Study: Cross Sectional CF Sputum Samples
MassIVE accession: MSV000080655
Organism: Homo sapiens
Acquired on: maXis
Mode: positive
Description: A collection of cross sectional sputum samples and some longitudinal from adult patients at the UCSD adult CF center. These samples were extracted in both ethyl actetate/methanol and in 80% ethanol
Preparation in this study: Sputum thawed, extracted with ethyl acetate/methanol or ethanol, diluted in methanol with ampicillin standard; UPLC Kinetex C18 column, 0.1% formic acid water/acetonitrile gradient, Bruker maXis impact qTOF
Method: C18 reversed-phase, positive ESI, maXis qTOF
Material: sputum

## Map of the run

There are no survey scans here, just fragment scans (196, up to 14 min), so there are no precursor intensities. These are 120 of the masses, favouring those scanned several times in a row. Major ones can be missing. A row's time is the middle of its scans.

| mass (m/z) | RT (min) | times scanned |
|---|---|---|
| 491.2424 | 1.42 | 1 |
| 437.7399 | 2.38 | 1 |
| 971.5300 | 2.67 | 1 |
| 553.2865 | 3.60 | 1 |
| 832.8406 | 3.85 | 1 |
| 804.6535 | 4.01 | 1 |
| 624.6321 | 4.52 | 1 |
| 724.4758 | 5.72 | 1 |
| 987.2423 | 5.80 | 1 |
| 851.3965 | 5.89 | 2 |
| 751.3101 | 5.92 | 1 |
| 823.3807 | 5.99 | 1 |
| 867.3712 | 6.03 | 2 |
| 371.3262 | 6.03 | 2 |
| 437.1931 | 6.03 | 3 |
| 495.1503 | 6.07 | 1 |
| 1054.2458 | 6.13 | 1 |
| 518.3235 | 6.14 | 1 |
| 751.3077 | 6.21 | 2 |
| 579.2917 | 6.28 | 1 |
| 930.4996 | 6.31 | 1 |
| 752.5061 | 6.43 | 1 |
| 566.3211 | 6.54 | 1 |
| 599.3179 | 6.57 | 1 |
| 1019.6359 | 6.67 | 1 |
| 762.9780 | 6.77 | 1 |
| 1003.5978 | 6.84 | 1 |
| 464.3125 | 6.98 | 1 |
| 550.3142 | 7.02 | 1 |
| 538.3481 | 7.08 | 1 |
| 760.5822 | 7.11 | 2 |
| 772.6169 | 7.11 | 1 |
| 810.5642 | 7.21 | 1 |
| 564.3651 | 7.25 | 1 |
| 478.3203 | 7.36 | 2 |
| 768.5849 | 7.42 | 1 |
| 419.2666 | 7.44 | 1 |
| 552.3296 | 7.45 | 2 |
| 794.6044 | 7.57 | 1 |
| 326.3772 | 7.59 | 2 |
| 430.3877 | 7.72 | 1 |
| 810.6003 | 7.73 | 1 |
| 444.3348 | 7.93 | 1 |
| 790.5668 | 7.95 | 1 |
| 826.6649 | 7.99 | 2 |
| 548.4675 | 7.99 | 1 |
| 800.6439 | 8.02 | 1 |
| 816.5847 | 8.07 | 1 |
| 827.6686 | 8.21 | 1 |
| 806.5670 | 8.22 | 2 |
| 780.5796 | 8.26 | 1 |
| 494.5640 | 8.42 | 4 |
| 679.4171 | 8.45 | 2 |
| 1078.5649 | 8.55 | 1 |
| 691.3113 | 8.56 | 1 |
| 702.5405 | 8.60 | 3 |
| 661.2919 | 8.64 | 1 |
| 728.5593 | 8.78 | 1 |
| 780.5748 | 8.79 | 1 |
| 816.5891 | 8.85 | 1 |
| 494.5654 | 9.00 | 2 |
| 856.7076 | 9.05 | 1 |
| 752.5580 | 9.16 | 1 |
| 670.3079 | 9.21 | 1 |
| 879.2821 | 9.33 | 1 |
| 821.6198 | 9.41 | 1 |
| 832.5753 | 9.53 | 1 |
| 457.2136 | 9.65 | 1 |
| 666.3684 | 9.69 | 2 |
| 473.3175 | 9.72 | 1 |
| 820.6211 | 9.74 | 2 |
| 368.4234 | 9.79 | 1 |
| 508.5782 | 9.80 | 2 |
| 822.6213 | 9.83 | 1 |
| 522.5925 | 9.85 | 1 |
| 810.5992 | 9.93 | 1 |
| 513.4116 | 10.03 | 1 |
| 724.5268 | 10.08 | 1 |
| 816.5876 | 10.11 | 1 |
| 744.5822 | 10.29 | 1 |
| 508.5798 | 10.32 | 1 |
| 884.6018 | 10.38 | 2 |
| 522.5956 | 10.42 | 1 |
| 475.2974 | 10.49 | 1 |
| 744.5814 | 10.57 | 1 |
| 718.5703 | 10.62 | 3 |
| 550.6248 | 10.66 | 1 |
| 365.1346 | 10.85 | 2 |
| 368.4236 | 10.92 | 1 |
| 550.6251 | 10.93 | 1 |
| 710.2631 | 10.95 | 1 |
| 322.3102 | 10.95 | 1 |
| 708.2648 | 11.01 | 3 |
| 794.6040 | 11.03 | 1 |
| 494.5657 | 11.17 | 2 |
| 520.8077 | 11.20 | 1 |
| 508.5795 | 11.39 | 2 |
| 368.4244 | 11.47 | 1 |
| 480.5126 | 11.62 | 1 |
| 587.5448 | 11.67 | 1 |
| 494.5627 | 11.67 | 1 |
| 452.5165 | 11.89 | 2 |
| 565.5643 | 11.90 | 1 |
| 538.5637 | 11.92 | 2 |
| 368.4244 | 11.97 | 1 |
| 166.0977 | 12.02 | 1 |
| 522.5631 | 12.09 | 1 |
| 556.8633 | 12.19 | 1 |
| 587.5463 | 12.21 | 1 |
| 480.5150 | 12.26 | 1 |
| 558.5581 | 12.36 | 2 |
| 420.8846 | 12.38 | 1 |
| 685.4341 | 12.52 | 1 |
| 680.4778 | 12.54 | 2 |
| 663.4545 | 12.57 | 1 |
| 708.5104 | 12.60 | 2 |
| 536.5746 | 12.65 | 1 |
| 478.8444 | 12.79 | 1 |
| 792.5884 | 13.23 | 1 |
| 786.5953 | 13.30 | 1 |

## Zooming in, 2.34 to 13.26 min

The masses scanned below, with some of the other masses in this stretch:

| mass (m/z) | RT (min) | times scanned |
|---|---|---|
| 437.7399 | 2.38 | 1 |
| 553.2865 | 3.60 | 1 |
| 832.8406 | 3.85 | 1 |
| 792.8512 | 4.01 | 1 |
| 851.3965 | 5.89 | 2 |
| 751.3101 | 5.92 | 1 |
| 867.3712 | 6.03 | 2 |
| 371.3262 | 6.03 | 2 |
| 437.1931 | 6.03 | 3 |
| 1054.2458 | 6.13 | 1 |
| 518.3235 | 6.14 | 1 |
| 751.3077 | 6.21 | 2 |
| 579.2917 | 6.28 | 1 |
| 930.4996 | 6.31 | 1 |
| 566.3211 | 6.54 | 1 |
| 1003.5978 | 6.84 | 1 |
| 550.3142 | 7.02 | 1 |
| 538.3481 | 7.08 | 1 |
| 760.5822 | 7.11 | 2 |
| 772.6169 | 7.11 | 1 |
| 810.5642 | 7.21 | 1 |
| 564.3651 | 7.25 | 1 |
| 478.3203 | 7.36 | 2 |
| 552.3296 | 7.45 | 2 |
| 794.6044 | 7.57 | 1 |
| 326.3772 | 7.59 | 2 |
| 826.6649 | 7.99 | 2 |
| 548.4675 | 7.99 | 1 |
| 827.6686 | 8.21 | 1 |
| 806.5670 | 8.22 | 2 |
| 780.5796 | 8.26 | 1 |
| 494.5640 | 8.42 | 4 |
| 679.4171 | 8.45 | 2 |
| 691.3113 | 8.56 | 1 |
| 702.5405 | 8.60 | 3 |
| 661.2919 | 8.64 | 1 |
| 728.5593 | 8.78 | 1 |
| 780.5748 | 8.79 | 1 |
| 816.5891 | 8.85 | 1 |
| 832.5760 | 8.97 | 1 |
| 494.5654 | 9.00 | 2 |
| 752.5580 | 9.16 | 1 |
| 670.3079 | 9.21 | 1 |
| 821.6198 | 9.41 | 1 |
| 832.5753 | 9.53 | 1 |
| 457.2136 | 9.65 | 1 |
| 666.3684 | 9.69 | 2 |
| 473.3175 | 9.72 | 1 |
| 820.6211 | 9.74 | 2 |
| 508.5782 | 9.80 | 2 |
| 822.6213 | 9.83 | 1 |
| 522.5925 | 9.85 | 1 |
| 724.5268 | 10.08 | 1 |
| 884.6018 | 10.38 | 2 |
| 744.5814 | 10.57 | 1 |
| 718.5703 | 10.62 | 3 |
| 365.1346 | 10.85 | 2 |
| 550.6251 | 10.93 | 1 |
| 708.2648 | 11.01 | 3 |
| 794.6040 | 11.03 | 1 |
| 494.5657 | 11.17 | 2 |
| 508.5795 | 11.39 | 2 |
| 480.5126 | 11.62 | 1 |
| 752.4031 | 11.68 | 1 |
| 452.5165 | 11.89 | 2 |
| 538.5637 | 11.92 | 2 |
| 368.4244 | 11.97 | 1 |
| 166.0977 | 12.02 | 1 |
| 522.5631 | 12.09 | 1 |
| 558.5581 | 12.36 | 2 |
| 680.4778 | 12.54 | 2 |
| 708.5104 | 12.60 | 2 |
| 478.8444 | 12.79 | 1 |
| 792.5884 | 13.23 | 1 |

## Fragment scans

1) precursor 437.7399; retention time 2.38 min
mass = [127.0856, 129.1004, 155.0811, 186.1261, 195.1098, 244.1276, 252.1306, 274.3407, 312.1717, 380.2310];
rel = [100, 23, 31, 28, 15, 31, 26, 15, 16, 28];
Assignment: Not annotated.

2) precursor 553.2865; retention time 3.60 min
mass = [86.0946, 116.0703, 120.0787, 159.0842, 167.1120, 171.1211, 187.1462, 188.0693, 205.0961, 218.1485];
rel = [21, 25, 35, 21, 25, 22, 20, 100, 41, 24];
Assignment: Small ions: 116.0703 C5H10NO2+.

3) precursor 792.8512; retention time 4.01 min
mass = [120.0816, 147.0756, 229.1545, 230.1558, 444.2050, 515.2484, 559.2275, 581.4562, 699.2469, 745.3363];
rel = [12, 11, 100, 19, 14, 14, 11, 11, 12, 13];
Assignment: Small ions: 147.0756 C5H11N2O3+, 120.0816 C8H10N+.

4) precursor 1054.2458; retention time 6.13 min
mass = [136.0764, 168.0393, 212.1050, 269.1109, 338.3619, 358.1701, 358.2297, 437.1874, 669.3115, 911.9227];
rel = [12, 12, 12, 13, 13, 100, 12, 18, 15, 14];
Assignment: Small ions: 168.0393 C6H6N3O3+, 136.0764 C8H10NO+.

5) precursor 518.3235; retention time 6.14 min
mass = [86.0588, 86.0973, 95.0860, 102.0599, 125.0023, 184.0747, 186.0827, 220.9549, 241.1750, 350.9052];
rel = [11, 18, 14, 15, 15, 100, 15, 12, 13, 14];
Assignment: lysophosphatidylcholine; LPC 18:3; C26H48NO7P; [M+H]+.
Fragment ions:
95.0860 C7H11+
86.0973 C5H12N+

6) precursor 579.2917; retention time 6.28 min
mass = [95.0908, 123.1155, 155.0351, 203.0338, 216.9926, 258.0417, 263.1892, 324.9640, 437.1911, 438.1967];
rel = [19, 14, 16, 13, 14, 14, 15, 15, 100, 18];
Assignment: Tentative composition C27H48O11P+. Another ion of the same compound would help confirm this.

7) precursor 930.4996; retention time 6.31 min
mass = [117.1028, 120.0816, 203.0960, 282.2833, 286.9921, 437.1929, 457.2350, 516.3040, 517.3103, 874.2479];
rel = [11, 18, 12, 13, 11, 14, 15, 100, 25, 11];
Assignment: Small ions: 120.0816 C8H10N+, 117.1028 C5H13N2O+. Often a marker: 120.0816 (phenylalanine immonium); isomers are possible.

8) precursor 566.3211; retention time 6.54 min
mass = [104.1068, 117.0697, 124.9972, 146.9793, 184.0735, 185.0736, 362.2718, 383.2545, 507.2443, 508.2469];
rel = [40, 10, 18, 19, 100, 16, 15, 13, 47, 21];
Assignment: Composition C28H50NNaO7P+; not identified further.
Fragment ions:
117.0697 C9H9+
104.1068 C5H14NO+

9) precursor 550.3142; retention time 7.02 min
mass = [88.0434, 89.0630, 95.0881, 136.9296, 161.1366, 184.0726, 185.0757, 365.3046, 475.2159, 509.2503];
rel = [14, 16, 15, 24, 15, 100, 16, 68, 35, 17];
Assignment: Tentative composition C26H49NO9P+.

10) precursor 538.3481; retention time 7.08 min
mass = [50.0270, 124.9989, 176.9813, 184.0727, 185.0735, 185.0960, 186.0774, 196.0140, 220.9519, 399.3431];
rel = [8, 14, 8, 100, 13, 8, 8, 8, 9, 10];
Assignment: Ion C26H53NO8P+, likely [M+H]+ of C26H52NO8P; structure open. Class: Glycerophospholipids.
Fragment ions:
185.0960 C13H13O+
124.9989 C2H6O4P+

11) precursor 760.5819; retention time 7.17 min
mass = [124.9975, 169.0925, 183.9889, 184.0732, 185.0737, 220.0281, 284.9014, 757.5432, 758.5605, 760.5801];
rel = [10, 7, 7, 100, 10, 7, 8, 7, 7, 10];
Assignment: [M+H]+ of PC 34:1, C42H82NO8P (rule-based lipid annotation).

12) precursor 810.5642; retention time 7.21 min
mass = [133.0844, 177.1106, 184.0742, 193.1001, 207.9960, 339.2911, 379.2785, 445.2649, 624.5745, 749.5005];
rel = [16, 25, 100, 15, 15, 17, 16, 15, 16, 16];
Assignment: Tentative composition C45H81NO9P+.
Fragment ions:
749.5005 C42H72NO8P+•
624.5745 C42H74NO2+
339.2911 C21H39O3+

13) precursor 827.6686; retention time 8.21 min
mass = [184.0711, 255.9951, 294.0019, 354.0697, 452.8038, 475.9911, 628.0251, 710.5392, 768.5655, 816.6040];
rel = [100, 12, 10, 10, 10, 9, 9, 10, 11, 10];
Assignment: Tentative composition C48H93NO7P+. What was isolated is the M+1 isotope of that ion.

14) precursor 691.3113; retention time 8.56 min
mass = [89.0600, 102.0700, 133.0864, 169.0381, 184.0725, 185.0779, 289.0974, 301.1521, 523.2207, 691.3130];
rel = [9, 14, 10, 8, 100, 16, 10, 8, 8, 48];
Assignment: Small ions: 133.0864 C6H13O3+, 89.0600 C4H9O2+.

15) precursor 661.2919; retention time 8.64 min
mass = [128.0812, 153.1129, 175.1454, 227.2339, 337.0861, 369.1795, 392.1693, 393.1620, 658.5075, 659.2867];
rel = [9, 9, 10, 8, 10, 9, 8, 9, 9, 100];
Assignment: Small ions: 153.1129 C7H13N4+, 128.0812 C5H10N3O+.

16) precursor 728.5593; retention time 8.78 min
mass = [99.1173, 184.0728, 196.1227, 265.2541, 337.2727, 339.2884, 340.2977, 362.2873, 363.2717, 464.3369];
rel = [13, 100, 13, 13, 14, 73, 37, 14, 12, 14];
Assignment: Tentative composition C41H79NO7P+.
Fragment ions:
339.2884 C21H39O3+
337.2727 C21H37O3+
265.2541 C18H33O+
99.1173 C7H15+

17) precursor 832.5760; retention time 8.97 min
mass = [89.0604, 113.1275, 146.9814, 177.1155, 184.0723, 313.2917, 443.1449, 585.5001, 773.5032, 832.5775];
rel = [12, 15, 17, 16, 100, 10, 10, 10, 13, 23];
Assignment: Tentative composition C46H84NNaO8P+. This scan alone may not settle the call.
Fragment ions:
832.5775 C46H84NNaO8P+ (precursor)
177.1155 C11H15NO+•
146.9814 C2H5NaO4P+

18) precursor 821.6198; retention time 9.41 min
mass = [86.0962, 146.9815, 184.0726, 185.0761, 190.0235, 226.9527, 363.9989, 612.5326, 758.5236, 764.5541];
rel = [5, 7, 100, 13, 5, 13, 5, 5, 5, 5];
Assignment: A weak lead: PC O-40:6, C48H86NO7P, [M+H]+. What was isolated is the M+1 isotope of that ion.

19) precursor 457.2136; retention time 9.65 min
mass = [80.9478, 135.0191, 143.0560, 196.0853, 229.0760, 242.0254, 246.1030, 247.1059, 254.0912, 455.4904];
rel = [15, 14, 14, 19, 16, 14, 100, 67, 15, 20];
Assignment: Not annotated.

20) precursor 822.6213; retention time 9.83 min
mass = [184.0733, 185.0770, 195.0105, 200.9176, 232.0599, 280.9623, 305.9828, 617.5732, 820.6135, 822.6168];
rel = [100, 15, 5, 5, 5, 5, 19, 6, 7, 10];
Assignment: A weak lead: PC 36:0;O2, C44H88NO10P, [M+H]+.
Fragment ions:
617.5732 C37H77O6+
232.0599 C12H10NO4+

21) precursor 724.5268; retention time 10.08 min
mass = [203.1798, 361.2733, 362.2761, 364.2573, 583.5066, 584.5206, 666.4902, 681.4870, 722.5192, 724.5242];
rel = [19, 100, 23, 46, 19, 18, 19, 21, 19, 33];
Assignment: Composition C41H75NO7P+; not identified further.
Fragment ions:
681.4870 C39H70O7P+ loss of C2H5N
666.4902 C38H69NO6P+ loss of C3H6O
583.5066 C39H67O3+
361.2733 C23H37O3+
203.1798 C15H23+

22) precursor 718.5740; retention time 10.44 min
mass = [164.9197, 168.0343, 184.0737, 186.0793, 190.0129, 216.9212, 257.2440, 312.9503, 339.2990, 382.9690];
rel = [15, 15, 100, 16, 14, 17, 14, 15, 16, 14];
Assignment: Lipid: PC O-32:1 (C40H80NO7P, [M+H]+). Sum composition; the individual chains are not resolved.

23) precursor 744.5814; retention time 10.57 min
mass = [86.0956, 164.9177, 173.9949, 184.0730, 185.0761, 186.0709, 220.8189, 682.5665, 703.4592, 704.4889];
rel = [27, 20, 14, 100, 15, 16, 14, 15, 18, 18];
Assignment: Small ions: 86.0956 C5H12N+.

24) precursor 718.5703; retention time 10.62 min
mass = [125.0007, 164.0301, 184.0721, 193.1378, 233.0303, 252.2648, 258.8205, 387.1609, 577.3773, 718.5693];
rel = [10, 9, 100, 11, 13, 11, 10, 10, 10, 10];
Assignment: Level 3: PC O-32:1 | C40H80NO7P | [M+H]+.
Fragment ions:
718.5693 C40H81NO7P+ (precursor)
125.0007 C2H6O4P+

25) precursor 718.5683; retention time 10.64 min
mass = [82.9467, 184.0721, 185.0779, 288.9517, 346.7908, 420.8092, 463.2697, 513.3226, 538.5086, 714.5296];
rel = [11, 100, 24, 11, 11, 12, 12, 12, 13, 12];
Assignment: A weak lead: PC O-32:1, C40H80NO7P, [M+H]+. This scan alone may not settle the call.

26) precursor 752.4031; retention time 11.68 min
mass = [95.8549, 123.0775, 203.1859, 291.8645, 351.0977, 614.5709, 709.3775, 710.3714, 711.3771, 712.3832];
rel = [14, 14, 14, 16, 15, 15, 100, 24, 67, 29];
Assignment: Unknown.

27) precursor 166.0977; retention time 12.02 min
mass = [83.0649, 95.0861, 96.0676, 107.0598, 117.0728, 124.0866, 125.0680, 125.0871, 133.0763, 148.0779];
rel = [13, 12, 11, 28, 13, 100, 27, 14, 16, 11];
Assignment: Tentative composition C8H12N3O+.
Fragment ions:
124.0866 C6H10N3+ loss of C2H2O
107.0598 C6H7N2+ loss of C2H5NO
95.0861 C7H11+ loss of CHN3O

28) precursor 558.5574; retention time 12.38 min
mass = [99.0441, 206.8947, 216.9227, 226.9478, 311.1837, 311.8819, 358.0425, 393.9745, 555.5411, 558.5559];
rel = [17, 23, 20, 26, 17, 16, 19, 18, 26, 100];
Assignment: Tentative composition C36H73NNaO+. Another ion of the same compound would help confirm this. Much of the strong signal is not assigned to this ion.

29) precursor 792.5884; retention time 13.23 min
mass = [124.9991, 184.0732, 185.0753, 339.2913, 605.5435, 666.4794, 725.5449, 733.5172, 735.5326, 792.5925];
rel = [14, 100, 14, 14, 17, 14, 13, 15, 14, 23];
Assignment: Probably PC O-38:6, C46H82NO7P, as [M+H]+.
Fragment ions:
792.5925 C46H83NO7P+ (precursor)
735.5326 C43H76O7P+ loss of C3H7N
733.5172 C43H74O7P+ loss of C3H9N
725.5449 C42H78O7P+ loss of C4H5N
124.9991 C2H6O4P+

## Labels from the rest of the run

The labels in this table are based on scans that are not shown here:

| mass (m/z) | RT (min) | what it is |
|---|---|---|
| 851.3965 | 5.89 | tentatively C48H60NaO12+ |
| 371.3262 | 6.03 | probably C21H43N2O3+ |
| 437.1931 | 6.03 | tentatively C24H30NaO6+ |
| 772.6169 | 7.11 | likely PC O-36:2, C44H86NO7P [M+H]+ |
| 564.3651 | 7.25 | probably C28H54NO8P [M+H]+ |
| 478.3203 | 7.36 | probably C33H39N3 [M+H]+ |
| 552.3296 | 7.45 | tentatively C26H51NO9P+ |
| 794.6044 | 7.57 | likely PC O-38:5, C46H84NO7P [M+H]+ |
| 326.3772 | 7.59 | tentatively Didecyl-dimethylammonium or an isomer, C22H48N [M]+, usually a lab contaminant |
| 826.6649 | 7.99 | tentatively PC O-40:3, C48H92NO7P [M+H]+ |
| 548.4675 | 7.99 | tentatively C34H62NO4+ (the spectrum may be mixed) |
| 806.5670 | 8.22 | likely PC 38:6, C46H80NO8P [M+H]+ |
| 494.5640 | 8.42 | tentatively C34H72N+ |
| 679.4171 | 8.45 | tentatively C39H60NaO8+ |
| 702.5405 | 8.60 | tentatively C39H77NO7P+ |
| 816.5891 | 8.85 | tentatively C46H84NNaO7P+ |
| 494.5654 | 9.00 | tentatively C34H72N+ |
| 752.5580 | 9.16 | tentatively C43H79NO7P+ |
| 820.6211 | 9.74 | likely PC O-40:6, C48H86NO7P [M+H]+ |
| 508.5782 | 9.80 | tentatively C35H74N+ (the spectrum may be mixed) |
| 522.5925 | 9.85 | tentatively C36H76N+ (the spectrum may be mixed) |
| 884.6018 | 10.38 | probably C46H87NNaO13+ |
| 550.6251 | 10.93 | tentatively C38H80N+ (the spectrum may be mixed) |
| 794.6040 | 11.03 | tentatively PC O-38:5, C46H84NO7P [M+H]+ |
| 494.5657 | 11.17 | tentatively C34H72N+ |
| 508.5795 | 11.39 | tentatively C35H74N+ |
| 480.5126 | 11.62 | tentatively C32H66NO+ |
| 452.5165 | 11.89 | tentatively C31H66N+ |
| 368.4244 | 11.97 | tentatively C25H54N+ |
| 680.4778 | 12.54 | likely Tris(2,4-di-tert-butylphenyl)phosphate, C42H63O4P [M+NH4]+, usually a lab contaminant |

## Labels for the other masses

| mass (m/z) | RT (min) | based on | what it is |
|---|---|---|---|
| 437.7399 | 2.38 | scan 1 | unknown |
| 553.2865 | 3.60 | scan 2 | unknown |
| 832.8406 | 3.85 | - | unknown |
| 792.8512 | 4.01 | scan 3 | unknown |
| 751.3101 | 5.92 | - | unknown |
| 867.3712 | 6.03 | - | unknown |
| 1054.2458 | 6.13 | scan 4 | unknown |
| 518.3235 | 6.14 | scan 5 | LPC 18:3, C26H48NO7P [M+H]+ |
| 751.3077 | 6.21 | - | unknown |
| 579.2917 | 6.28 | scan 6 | tentatively C27H48O11P+ |
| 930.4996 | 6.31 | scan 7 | unknown |
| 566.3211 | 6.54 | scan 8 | C28H50NNaO7P+ |
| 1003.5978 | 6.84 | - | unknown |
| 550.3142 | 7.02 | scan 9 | tentatively C26H49NO9P+ |
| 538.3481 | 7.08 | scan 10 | probably C26H52NO8P [M+H]+ |
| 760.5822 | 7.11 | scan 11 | PC 34:1, C42H82NO8P [M+H]+ |
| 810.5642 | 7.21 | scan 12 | tentatively C45H81NO9P+ |
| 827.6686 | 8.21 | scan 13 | perhaps an isotope peak of C48H93NO7P+ |
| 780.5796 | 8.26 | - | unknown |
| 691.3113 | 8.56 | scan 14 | unknown |
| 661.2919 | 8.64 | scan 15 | unknown |
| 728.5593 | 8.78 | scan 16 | tentatively C41H79NO7P+ |
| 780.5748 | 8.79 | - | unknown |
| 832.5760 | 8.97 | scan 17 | tentatively C46H84NNaO8P+ |
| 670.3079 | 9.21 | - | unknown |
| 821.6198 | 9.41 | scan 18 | perhaps an isotope peak of C48H87NO7P+ |
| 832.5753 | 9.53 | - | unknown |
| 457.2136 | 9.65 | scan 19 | unknown |
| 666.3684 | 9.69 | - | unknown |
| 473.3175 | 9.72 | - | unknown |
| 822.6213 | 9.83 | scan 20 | tentatively PC 36:0;O2, C44H88NO10P [M+H]+ |
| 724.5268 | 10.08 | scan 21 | C41H75NO7P+ |
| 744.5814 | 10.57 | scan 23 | unknown |
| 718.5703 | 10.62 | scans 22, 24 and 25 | PC O-32:1, C40H80NO7P [M+H]+ |
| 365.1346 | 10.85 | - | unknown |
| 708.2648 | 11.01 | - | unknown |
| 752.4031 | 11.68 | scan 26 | unknown |
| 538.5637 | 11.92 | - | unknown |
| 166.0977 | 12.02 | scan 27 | tentatively C8H12N3O+ |
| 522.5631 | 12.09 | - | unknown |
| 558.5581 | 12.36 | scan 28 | tentatively C36H73NNaO+ (the spectrum may be mixed) |
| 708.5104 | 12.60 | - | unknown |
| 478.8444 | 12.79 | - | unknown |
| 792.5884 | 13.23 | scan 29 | likely PC O-38:6, C46H82NO7P [M+H]+ |